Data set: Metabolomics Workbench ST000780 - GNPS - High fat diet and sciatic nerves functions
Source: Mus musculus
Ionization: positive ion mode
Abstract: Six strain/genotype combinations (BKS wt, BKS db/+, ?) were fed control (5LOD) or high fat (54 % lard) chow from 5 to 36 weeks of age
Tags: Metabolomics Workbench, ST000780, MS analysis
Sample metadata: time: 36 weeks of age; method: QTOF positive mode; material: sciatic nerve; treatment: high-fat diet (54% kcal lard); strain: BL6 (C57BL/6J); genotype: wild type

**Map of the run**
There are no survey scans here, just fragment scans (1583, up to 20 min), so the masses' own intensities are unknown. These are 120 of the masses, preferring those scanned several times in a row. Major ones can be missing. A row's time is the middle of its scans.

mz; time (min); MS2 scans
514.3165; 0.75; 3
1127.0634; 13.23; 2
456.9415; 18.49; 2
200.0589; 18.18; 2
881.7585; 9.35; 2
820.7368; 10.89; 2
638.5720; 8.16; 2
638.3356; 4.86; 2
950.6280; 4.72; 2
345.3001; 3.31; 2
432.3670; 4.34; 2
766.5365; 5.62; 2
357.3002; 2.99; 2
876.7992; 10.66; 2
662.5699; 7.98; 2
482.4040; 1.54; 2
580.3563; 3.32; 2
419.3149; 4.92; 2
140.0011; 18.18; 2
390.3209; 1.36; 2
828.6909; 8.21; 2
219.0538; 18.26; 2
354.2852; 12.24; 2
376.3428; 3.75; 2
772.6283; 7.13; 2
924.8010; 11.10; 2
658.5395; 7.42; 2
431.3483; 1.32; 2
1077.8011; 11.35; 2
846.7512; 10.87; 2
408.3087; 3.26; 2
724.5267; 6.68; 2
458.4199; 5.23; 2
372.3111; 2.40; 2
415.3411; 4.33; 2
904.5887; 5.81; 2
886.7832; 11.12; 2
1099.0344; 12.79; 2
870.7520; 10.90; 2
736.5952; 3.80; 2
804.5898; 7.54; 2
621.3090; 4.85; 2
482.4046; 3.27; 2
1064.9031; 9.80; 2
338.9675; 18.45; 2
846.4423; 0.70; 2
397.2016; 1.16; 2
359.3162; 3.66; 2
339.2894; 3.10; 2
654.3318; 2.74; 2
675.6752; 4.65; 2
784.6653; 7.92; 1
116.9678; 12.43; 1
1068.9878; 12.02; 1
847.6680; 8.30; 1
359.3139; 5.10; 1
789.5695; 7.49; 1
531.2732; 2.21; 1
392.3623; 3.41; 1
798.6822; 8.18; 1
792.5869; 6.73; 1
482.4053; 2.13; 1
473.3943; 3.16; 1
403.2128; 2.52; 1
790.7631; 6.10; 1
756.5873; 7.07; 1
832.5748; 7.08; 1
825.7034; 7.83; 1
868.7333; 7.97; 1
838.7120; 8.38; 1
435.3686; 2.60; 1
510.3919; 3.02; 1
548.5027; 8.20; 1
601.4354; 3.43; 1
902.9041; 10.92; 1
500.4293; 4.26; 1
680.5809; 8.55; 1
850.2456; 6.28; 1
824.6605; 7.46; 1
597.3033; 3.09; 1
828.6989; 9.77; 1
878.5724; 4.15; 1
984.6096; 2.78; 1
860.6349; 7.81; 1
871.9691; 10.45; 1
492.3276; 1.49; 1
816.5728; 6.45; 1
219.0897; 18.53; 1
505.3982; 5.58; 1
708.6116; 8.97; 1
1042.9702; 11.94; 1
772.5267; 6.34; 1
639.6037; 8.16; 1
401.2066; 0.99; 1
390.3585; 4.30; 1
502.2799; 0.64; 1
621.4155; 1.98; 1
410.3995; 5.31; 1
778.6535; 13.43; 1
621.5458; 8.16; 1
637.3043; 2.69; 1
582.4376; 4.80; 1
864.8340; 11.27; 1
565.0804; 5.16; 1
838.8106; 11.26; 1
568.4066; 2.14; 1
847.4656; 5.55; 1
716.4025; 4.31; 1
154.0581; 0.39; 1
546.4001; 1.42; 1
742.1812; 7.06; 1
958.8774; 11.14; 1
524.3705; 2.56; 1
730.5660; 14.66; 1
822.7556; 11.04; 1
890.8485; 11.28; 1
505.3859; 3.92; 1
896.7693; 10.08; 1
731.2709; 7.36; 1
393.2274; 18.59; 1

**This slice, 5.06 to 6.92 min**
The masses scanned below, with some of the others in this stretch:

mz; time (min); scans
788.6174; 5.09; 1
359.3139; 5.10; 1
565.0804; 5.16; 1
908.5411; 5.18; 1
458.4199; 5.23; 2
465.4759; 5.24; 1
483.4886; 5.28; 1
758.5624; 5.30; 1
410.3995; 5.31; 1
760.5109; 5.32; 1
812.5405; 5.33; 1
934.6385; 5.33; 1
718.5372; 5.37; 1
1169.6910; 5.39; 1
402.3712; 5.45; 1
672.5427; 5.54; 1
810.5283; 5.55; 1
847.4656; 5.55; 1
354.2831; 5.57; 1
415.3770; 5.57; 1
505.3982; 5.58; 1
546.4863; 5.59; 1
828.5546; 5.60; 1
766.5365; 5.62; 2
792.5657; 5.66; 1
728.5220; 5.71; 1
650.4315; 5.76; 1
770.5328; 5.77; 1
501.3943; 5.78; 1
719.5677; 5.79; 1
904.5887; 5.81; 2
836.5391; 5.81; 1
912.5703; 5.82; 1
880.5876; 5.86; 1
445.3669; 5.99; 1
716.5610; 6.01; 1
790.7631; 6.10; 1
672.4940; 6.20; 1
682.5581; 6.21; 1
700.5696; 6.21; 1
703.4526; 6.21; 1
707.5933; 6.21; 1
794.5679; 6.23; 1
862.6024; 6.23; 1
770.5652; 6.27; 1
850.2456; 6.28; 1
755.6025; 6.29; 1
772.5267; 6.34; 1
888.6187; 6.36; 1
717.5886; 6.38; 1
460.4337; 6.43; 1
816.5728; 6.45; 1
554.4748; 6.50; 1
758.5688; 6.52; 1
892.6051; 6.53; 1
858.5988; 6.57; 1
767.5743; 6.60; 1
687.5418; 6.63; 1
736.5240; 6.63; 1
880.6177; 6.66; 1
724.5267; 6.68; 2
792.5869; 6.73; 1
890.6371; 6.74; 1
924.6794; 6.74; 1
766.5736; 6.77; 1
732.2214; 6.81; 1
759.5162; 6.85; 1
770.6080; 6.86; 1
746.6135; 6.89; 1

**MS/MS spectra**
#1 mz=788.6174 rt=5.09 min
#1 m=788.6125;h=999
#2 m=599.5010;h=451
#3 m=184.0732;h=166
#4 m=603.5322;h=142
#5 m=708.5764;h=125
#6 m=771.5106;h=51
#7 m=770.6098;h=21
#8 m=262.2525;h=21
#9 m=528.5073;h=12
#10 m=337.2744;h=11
Tentative composition C44H87NO8P+. A better scan would help confirm this. (p = 0.62).
Fragment ions:
- 788.6125 = C44H87NO8P+ precursor
- 770.6098 = C44H85NO7P+ loss of H2O
- 603.5322 = C39H71O4+
- 262.2525 = C18H32N+
- 184.0732 = C5H15NO4P+

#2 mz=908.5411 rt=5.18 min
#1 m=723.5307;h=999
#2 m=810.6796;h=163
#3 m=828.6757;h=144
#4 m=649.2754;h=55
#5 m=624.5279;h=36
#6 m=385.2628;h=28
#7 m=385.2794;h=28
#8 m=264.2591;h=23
phosphatidylserine; PS 46:12; C52H78NO10P; [M+H]+.

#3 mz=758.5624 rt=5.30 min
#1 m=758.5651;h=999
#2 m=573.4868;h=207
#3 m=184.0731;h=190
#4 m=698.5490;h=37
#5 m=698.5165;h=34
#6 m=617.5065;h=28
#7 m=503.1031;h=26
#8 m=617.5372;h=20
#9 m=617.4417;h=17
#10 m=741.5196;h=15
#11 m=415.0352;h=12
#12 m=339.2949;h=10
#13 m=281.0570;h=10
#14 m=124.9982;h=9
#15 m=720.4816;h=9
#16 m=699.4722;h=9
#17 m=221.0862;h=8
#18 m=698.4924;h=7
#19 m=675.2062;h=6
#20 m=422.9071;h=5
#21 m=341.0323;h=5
Tentative composition C42H81NO8P+. (p = 0.82).
Fragment ions:
- 758.5651 = C42H81NO8P+ precursor
- 698.5490 = C40H77NO6P+ loss of C2H4O2
- 698.5165 = C39H73NO7P+ loss of C3H8O
- 617.5065 = C39H70O3P+
- 573.4868 = C37H65O4+
- 281.0570 = C13H14O5P+
- 184.0731 = C5H15NO4P+

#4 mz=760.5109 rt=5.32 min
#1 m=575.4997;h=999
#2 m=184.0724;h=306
[M+H]+ of PS 34:2, C40H74NO10P (rule-based lipid annotation).

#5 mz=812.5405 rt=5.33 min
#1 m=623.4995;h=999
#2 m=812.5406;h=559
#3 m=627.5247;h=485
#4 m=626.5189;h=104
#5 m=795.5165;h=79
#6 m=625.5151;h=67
Level 3: PG 38:6 | C44H75O10P | [M+NH4]+.
Fragment ions:
- 812.5406 = C44H79NO10P+ precursor
- 795.5165 = C44H76O10P+ loss of NH3

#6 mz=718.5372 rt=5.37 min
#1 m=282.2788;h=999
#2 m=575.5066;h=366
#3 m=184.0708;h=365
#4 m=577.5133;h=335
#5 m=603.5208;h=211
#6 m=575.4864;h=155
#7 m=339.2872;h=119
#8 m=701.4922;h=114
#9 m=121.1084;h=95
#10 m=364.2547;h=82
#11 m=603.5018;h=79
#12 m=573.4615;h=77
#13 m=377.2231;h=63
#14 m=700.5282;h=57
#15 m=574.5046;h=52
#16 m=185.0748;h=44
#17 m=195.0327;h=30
Tentative composition C39H77NO8P+. (p = 0.83). Class: Glycerophospholipids.
Fragment ions:
- 700.5282 = C39H75NO7P+ loss of H2O
- 603.5018 = C38H67O5+
- 575.5066 = C37H67O4+
- 573.4615 = C33H66O5P+ loss of C6H11NO3
- 377.2231 = C22H34O3P+
- 339.2872 = C21H39O3+
- 282.2788 = C18H36NO+

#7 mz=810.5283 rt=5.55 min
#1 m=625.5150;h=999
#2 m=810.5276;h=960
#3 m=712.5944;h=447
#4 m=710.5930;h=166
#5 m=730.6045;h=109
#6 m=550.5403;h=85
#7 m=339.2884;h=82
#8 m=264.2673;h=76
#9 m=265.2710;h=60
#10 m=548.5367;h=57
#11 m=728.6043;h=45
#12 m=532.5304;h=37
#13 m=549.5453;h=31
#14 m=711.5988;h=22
Fragments are those of a phosphatidylserine. Mass fits PS 38:5, C44H76NO10P, as [M+H]+.
Fragment ions:
- 810.5276 = C44H77NO10P+ precursor
- 548.5367 = C36H70NO2+
- 339.2884 = C21H39O3+
- 264.2673 = C18H34N+

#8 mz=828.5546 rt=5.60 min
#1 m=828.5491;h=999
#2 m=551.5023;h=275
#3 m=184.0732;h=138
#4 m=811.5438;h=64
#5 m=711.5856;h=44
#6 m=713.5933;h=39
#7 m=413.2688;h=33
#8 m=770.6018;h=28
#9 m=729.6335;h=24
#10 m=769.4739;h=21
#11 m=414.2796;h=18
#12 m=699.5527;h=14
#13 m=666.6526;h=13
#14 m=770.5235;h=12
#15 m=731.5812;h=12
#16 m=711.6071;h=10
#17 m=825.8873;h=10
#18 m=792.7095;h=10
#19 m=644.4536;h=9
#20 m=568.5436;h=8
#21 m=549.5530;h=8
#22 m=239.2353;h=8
Level 4: C41H83NO13P+.
Fragment ions:
- 770.5235 = C38H77NO12P+ loss of C3H6O
- 699.5527 = C37H80O9P+ loss of C4H3NO4
- 551.5023 = C35H67O4+
- 184.0732 = C5H15NO4P+

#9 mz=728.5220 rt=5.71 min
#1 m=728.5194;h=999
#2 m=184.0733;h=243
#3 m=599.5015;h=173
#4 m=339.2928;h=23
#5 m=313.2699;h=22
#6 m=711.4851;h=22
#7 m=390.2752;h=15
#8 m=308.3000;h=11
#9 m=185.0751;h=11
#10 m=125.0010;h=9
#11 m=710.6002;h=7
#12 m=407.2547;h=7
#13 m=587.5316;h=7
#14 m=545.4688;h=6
Level 3: PC 32:3 | C40H74NO8P | [M+H]+.
Fragment ions:
- 728.5194 = C40H75NO8P+ precursor
- 599.5015 = C39H67O4+
- 390.2752 = C20H41NO4P+
- 184.0733 = C5H15NO4P+

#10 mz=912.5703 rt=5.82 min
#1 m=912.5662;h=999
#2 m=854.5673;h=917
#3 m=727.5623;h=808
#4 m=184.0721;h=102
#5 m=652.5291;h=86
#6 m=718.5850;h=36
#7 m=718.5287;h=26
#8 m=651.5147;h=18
Lipid: PS 46:10 (C52H82NO10P, [M+H]+).
Fragment ions:
- 912.5662 = C52H83NO10P+ precursor
- 854.5673 = C50H81NO8P+ loss of C2H2O2

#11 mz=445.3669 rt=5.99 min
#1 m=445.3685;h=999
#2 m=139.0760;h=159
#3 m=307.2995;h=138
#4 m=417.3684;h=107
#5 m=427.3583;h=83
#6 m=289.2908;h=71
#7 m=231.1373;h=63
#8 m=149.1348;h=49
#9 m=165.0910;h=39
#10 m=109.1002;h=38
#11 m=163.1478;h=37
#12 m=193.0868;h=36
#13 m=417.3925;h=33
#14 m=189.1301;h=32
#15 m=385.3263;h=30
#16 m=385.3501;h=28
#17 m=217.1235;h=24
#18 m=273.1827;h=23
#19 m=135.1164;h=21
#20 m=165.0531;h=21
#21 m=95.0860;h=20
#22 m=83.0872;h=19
The ion is C29H49O3+. (p = 0.98).
Candidates for C29H48O3 [M+H]+, with the chance of each:
- CC(=CCC1=C(C)C(=O)C2(C)OC2(C)C1=O)CCCC(C)CCCC(C)CCCC(C)C 7%
- Cc1c(C)c2c(c(C=O)c1O)CCC(C)(CCCC(C)CCCC(C)CCCC(C)C)O2 4%
- not listed 89%
Fragment ions:
- 445.3685 = C29H49O3+ precursor
- 427.3583 = C29H47O2+ loss of H2O
- 307.2995 = C21H39O+ loss of C8H10O2
- 289.2908 = C21H37+ loss of C8H12O3
- 231.1373 = C15H19O2+
- 217.1235 = C14H17O2+
- 193.0868 = C11H13O3+
- 165.0910 = C10H13O2+
- 163.1478 = C12H19+
- 139.0760 = C8H11O2+
- 135.1164 = C10H15+
- 109.1002 = C8H13+
- 95.0860 = C7H11+

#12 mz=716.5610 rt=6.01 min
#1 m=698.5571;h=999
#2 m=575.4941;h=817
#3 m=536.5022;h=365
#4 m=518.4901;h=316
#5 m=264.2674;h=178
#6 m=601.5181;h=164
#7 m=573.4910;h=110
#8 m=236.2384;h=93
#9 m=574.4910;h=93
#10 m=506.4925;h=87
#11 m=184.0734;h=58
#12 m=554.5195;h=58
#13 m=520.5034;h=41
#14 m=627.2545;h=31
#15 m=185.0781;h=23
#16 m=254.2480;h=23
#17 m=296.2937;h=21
[M+H]+ of HexCer 34:1;O3, C40H77NO9. (p = 0.91).
Fragment ions:
- 698.5571 = C40H76NO8+ loss of H2O
- 601.5181 = C39H69O4+
- 573.4910 = C37H65O4+
- 536.5022 = C34H66NO3+ loss of C6H12O6
- 518.4901 = C34H64NO2+ loss of C6H14O7
- 506.4925 = C33H64NO2+
- 264.2674 = C18H34N+
- 236.2384 = C16H30N+

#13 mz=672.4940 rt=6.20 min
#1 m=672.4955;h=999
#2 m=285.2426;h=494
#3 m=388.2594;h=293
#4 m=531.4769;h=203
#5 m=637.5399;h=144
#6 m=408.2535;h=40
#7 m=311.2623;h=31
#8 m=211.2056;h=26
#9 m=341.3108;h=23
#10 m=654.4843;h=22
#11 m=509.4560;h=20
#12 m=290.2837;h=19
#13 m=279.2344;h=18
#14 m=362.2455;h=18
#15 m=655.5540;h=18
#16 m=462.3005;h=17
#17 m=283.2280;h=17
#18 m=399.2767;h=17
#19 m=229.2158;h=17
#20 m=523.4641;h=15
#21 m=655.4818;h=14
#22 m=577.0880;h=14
Likely formula C37H70NO7P ([M+H]+, ion C37H71NO7P+). (p = 0.96).
Fragment ions:
- 672.4955 = C37H71NO7P+ precursor
- 654.4843 = C37H69NO6P+ loss of H2O
- 531.4769 = C35H63O3+ loss of C2H8NO4P
- 509.4560 = C32H61O4+ loss of C5H10NO3P
- 408.2535 = C19H39NO6P+
- 388.2594 = C20H39NO4P+
- 285.2426 = C17H33O3+
- 211.2056 = C14H27O+

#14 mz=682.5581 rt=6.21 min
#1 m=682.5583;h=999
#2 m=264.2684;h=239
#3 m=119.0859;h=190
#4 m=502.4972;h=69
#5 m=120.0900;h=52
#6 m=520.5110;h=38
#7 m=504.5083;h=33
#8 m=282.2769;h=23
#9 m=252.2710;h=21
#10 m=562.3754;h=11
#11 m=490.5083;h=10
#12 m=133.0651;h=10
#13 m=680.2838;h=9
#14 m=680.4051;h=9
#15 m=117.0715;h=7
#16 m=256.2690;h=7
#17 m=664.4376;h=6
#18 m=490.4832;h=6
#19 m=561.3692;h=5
The ion is C40H76NO7+. (p = 0.97).
Fragment ions:
- 682.5583 = C40H76NO7+ precursor
- 520.5110 = C34H66NO2+ loss of C6H10O5
- 502.4972 = C34H64NO+ loss of C6H12O6
- 264.2684 = C18H34N+
- 119.0859 = C9H11+

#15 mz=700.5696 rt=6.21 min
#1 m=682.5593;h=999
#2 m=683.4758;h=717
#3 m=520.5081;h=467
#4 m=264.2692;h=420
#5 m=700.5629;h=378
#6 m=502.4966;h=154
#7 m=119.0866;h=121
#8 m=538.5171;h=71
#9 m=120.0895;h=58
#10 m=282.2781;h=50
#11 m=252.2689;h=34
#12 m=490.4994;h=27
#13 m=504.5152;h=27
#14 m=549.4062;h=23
[M+H]+ of HexCer 18:1;O2/16:0, C40H77NO8 (rule-based lipid annotation).
Fragment ions:
- 682.5593 = C40H76NO7+ loss of H2O
- 538.5171 = C34H68NO3+ loss of C6H10O5
- 520.5081 = C34H66NO2+ loss of C6H12O6
- 502.4966 = C34H64NO+ loss of C6H14O7
- 282.2781 = C18H36NO+
- 264.2692 = C18H34N+
- 119.0866 = C9H11+

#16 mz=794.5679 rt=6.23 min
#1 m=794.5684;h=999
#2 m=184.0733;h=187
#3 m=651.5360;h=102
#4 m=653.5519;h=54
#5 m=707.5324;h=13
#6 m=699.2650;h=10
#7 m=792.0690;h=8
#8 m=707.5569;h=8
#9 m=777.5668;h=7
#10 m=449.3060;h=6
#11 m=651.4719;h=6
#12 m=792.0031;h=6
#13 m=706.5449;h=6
The ion is C45H81NO8P+. (p = 0.95).
Fragment ions:
- 794.5684 = C45H81NO8P+ precursor
- 653.5519 = C43H73O4+ loss of C2H8NO4P
- 184.0733 = C5H15NO4P+

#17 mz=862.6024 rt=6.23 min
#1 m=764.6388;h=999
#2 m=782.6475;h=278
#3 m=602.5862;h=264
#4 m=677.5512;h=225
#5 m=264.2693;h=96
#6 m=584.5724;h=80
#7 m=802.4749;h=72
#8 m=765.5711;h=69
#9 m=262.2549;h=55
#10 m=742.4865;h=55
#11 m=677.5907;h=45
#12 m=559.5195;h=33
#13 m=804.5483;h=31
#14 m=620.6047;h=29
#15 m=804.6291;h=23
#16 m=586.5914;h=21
[M+H]+ of SHexCer 40:2;O2, C46H87NO11S. (p = 0.97).
Fragment ions:
- 782.6475 = C46H88NO8+ loss of SO3
- 765.5711 = C45H81O7S+
- 764.6388 = C46H86NO7+ loss of H2O4S
- 602.5862 = C40H76NO2+
- 264.2693 = C18H34N+
- 262.2549 = C18H32N+

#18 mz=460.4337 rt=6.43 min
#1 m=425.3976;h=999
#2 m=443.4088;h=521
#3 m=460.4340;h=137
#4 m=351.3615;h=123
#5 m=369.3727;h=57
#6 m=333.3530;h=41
Likely formula C27H54O4 ([M+NH4]+, ion C27H58NO4+). (p = 0.78).
Fragment ions:
- 460.4340 = C27H58NO4+ precursor
- 443.4088 = C27H55O4+ loss of NH3
- 425.3976 = C27H53O3+ loss of H2O + NH3
- 369.3727 = C24H49O2+ loss of C3H9NO2
- 351.3615 = C24H47O+
- 333.3530 = C24H45+

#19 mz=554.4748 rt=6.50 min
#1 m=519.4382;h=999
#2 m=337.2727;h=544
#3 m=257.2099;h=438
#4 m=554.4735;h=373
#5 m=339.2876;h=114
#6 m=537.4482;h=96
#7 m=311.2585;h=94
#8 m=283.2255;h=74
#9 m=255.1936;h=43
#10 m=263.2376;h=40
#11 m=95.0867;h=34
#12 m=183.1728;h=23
[M+NH4]+ of DG 12:0_18:2, C33H60O5 (rule-based lipid annotation).
Fragment ions:
- 554.4735 = C33H64NO5+ precursor
- 537.4482 = C33H61O5+ loss of NH3
- 519.4382 = C33H59O4+ loss of H2O + NH3
- 339.2876 = C21H39O3+
- 337.2727 = C21H37O3+
- 311.2585 = C19H35O3+
- 283.2255 = C17H31O3+
- 263.2376 = C18H31O+
- 257.2099 = C15H29O3+

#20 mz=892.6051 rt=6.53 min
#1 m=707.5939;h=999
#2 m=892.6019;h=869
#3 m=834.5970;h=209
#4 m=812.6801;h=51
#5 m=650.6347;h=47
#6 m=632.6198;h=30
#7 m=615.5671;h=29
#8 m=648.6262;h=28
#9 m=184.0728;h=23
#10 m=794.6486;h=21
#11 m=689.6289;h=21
Level 3: PS 44:6 | C50H86NO10P | [M+H]+. Only the total of carbons and double bonds is known.
Fragment ions:
- 892.6019 = C50H87NO10P+ precursor
- 834.5970 = C48H85NO8P+ loss of C2H2O2

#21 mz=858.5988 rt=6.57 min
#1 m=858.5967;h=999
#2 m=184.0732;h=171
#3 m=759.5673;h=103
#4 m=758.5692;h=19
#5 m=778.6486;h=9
Likely formula C50H84NO8P ([M+H]+, ion C50H85NO8P+). (p = 0.90).
Fragment ions:
- 858.5967 = C50H85NO8P+ precursor
- 759.5673 = C46H80O6P+ loss of C4H5NO2
- 184.0732 = C5H15NO4P+

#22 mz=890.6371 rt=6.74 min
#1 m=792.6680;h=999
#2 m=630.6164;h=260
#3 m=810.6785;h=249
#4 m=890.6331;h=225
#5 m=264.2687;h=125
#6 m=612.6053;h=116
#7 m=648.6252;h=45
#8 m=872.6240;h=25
The ion is C48H92NO11S+. (p = 1.00).
Fragment ions:
- 890.6331 = C48H92NO11S+ precursor
- 810.6785 = C48H92NO8+ loss of SO3
- 792.6680 = C48H90NO7+ loss of H2O4S
- 630.6164 = C42H80NO2+
- 264.2687 = C18H34N+

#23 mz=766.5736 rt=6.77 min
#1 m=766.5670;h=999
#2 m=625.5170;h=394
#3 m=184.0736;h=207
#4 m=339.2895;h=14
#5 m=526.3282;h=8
Lipid: PC O-36:5 (C44H80NO7P, [M+H]+). Only the total of carbons and double bonds is known.
Fragment ions:
- 766.5670 = C44H81NO7P+ precursor
- 184.0736 = C5H15NO4P+

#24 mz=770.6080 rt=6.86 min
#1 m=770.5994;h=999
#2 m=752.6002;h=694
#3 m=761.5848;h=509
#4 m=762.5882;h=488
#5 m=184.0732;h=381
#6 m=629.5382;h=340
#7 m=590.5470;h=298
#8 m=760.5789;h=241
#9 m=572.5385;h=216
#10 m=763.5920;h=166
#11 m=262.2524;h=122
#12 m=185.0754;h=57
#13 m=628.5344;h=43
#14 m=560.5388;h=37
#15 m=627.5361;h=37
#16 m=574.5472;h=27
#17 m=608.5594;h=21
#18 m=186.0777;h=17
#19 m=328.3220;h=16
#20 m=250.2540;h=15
Lipid: PC O-36:3 (C44H84NO7P, [M+H]+).
Fragment ions:
- 770.5994 = C44H85NO7P+ precursor
- 752.6002 = C44H83NO6P+ loss of H2O
- 627.5361 = C41H71O4+
- 572.5385 = C38H70NO2+ loss of C6H15O5P
- 560.5388 = C37H70NO2+
- 262.2524 = C18H32N+
- 184.0732 = C5H15NO4P+

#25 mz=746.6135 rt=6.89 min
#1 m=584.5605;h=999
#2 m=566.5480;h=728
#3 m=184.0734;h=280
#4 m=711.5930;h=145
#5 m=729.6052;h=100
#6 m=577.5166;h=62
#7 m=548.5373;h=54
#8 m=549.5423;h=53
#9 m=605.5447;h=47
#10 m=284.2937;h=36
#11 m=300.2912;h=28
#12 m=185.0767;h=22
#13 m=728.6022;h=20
Likely formula C42H83NO9 ([M+H]+, ion C42H84NO9+). (p = 0.99).
Fragment ions:
- 584.5605 = C36H74NO4+ loss of C6H10O5
- 566.5480 = C36H72NO3+ loss of C6H12O6
- 549.5423 = C40H69+
- 548.5373 = C36H70NO2+ loss of C6H14O7

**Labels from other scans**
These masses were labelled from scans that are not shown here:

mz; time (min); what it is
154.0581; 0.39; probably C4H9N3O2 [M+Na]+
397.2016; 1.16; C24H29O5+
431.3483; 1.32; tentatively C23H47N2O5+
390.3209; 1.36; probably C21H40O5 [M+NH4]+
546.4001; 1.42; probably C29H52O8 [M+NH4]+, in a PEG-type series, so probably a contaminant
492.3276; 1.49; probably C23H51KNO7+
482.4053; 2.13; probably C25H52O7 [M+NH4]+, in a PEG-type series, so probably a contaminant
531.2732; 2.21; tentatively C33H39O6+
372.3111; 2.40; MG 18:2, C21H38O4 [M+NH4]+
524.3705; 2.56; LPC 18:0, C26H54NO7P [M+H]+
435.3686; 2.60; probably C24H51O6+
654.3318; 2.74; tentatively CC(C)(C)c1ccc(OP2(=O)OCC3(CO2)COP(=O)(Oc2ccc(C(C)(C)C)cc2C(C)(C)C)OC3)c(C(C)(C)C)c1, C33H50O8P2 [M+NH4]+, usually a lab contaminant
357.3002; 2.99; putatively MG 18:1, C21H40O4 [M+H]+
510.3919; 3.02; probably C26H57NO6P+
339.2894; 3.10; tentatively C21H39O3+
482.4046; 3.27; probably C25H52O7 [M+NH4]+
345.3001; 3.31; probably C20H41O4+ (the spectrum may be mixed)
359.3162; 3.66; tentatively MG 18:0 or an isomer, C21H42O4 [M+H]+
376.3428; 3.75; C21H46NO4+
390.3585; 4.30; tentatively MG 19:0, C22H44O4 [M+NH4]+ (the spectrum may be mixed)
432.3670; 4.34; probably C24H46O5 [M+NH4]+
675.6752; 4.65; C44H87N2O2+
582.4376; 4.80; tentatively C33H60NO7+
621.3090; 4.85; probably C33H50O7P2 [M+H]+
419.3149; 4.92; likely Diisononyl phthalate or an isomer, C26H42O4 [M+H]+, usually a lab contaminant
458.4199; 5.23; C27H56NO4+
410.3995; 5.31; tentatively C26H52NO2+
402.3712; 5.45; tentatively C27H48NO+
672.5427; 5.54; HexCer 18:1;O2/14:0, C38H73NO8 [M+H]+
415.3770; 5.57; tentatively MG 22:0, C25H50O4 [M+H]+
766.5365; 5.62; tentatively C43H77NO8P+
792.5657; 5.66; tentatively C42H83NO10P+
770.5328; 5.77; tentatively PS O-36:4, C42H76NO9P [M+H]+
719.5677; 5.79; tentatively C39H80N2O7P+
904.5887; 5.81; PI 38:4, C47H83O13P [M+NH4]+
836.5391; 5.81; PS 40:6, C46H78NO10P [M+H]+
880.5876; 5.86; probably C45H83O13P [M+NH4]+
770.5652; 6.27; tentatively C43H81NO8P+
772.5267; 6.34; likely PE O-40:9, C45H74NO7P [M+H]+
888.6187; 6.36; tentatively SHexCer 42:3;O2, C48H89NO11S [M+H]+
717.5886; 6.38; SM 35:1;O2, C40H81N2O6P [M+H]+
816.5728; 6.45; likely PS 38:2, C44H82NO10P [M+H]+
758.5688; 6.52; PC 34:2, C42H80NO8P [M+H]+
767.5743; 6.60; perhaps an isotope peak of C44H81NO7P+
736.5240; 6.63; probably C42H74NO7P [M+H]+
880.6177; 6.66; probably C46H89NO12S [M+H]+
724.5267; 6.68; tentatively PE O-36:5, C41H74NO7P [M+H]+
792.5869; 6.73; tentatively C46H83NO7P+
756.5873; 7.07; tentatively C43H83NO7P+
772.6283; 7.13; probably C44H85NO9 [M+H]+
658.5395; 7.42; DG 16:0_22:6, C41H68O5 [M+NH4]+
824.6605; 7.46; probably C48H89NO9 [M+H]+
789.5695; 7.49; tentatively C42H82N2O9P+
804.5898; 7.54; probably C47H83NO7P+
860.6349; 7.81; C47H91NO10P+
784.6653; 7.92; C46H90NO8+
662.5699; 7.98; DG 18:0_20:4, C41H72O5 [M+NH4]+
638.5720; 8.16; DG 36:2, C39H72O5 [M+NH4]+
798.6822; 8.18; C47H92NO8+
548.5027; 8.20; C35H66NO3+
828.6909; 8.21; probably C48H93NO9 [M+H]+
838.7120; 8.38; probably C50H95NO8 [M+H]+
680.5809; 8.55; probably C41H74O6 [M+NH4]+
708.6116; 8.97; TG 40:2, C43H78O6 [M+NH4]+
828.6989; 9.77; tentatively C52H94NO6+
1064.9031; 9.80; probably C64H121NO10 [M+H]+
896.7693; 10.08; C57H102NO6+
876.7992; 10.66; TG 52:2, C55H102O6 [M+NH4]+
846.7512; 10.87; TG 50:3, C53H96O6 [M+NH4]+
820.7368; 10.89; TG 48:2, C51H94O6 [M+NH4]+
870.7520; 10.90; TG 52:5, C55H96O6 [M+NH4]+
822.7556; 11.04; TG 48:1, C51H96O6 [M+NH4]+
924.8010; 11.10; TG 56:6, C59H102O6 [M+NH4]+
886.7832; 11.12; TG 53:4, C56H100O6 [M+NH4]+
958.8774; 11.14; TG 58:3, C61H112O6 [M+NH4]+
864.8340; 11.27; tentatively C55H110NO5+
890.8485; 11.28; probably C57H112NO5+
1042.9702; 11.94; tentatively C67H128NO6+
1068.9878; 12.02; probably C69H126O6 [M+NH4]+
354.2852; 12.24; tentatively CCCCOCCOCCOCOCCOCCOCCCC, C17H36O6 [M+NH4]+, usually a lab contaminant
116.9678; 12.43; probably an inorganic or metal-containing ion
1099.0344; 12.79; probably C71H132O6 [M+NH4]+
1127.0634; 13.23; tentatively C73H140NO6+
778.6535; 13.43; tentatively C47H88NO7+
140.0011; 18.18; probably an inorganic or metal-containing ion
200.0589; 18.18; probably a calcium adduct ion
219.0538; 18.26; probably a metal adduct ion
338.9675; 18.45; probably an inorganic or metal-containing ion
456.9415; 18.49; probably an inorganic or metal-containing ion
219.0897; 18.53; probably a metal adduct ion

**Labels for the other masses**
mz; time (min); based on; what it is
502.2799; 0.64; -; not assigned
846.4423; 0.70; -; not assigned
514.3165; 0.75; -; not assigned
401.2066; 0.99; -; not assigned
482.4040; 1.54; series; likely a PEG-type polymer or detergent, in a series 44.026 Da apart in neutral mass
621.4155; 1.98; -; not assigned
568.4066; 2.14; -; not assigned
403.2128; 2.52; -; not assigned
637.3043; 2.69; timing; probably [M+H]+ of the molecule that gives 654.3318 (C33H50O8P2), usually a lab contaminant
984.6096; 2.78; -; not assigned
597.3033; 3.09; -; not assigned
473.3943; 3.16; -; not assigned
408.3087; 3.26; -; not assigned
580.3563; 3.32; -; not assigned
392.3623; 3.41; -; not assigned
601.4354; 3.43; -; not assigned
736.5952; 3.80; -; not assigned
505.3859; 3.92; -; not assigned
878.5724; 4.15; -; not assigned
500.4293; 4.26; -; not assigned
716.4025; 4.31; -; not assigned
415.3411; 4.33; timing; probably [M+H]+ of the molecule that gives 432.3670 (C24H46O5)
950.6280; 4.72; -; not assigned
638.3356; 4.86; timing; probably [M+NH4]+ of the molecule that gives 621.3090 (C33H50O7P2)
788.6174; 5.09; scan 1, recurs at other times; tentatively C44H87NO8P+ (perhaps background, or a peak's tail)
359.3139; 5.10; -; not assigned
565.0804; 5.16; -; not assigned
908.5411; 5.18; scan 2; PS 46:12, C52H78NO10P [M+H]+
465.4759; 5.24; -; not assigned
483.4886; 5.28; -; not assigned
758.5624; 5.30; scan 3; tentatively C42H81NO8P+
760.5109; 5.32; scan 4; PS 34:2, C40H74NO10P [M+H]+
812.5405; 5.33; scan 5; PG 38:6 or its isomer BMP, C44H75O10P [M+NH4]+
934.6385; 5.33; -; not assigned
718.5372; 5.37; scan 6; tentatively C39H77NO8P+
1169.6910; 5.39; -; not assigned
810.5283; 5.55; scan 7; PS 38:5, C44H76NO10P [M+H]+
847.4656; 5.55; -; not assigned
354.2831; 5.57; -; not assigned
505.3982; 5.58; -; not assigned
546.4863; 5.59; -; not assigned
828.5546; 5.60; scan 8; C41H83NO13P+
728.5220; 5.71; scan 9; PC 32:3, C40H74NO8P [M+H]+
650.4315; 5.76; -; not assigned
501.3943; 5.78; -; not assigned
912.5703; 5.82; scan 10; PS 46:10, C52H82NO10P [M+H]+
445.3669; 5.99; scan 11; C29H49O3+
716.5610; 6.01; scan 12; HexCer 34:1;O3, C40H77NO9 [M+H]+
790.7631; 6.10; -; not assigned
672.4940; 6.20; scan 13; probably C37H70NO7P [M+H]+
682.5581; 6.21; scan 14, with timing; probably [M+H-H2O]+ of the molecule that gives 700.5696 (HexCer 18:1;O2/16:0)
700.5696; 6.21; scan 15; HexCer 18:1;O2/16:0, C40H77NO8 [M+H]+
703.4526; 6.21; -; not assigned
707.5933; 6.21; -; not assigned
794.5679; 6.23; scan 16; C45H81NO8P+
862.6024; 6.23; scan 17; SHexCer 40:2;O2, C46H87NO11S [M+H]+
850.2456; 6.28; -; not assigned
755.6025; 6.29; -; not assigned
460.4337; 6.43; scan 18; probably C27H54O4 [M+NH4]+
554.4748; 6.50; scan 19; DG 12:0_18:2, C33H60O5 [M+NH4]+
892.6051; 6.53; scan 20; PS 44:6, C50H86NO10P [M+H]+
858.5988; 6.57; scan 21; probably C50H84NO8P [M+H]+
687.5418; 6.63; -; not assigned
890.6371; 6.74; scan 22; C48H92NO11S+
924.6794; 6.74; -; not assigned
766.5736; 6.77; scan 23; PC O-36:5, C44H80NO7P [M+H]+
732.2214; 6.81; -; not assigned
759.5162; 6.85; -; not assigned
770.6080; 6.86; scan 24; PC O-36:3, C44H84NO7P [M+H]+
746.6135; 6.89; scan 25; probably C42H83NO9 [M+H]+
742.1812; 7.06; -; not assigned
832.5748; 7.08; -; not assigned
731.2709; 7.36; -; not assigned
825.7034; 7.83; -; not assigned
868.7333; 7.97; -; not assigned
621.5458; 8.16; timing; probably [M+H]+ of the molecule that gives 638.5720 (DG 36:2)
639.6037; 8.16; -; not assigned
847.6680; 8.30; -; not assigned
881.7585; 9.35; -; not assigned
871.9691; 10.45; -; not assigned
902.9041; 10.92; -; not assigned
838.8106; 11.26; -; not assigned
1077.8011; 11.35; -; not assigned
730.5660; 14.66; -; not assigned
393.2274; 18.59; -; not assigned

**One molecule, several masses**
- At 2.74 min, 2 masses probably come from one molecule, tentatively CC(C)(C)c1ccc(OP2(=O)OCC3(CO2)COP(=O)(Oc2ccc(C(C)(C)C)cc2C(C)(C)C)OC3)c(C(C)(C)C)c1 (C33H50O8P2), usually a lab contaminant: 654.3318 [M+NH4]+ and 637.3043 [M+H]+.
- At 4.34 min, 2 masses probably come from one molecule, C24H46O5: 432.3670 [M+NH4]+ and 415.3411 [M+H]+.
- At 4.85 min, 2 masses probably come from one molecule, C33H50O7P2: 621.3090 [M+H]+ and 638.3356 [M+NH4]+.
- At 6.21 min, 2 masses probably come from one molecule, HexCer 18:1;O2/16:0 (C40H77NO8): 700.5696 [M+H]+ and 682.5581 [M+H-H2O]+.
- At 8.16 min, 2 masses probably come from one molecule, DG 36:2 (C39H72O5): 638.5720 [M+NH4]+ and 621.5458 [M+H]+.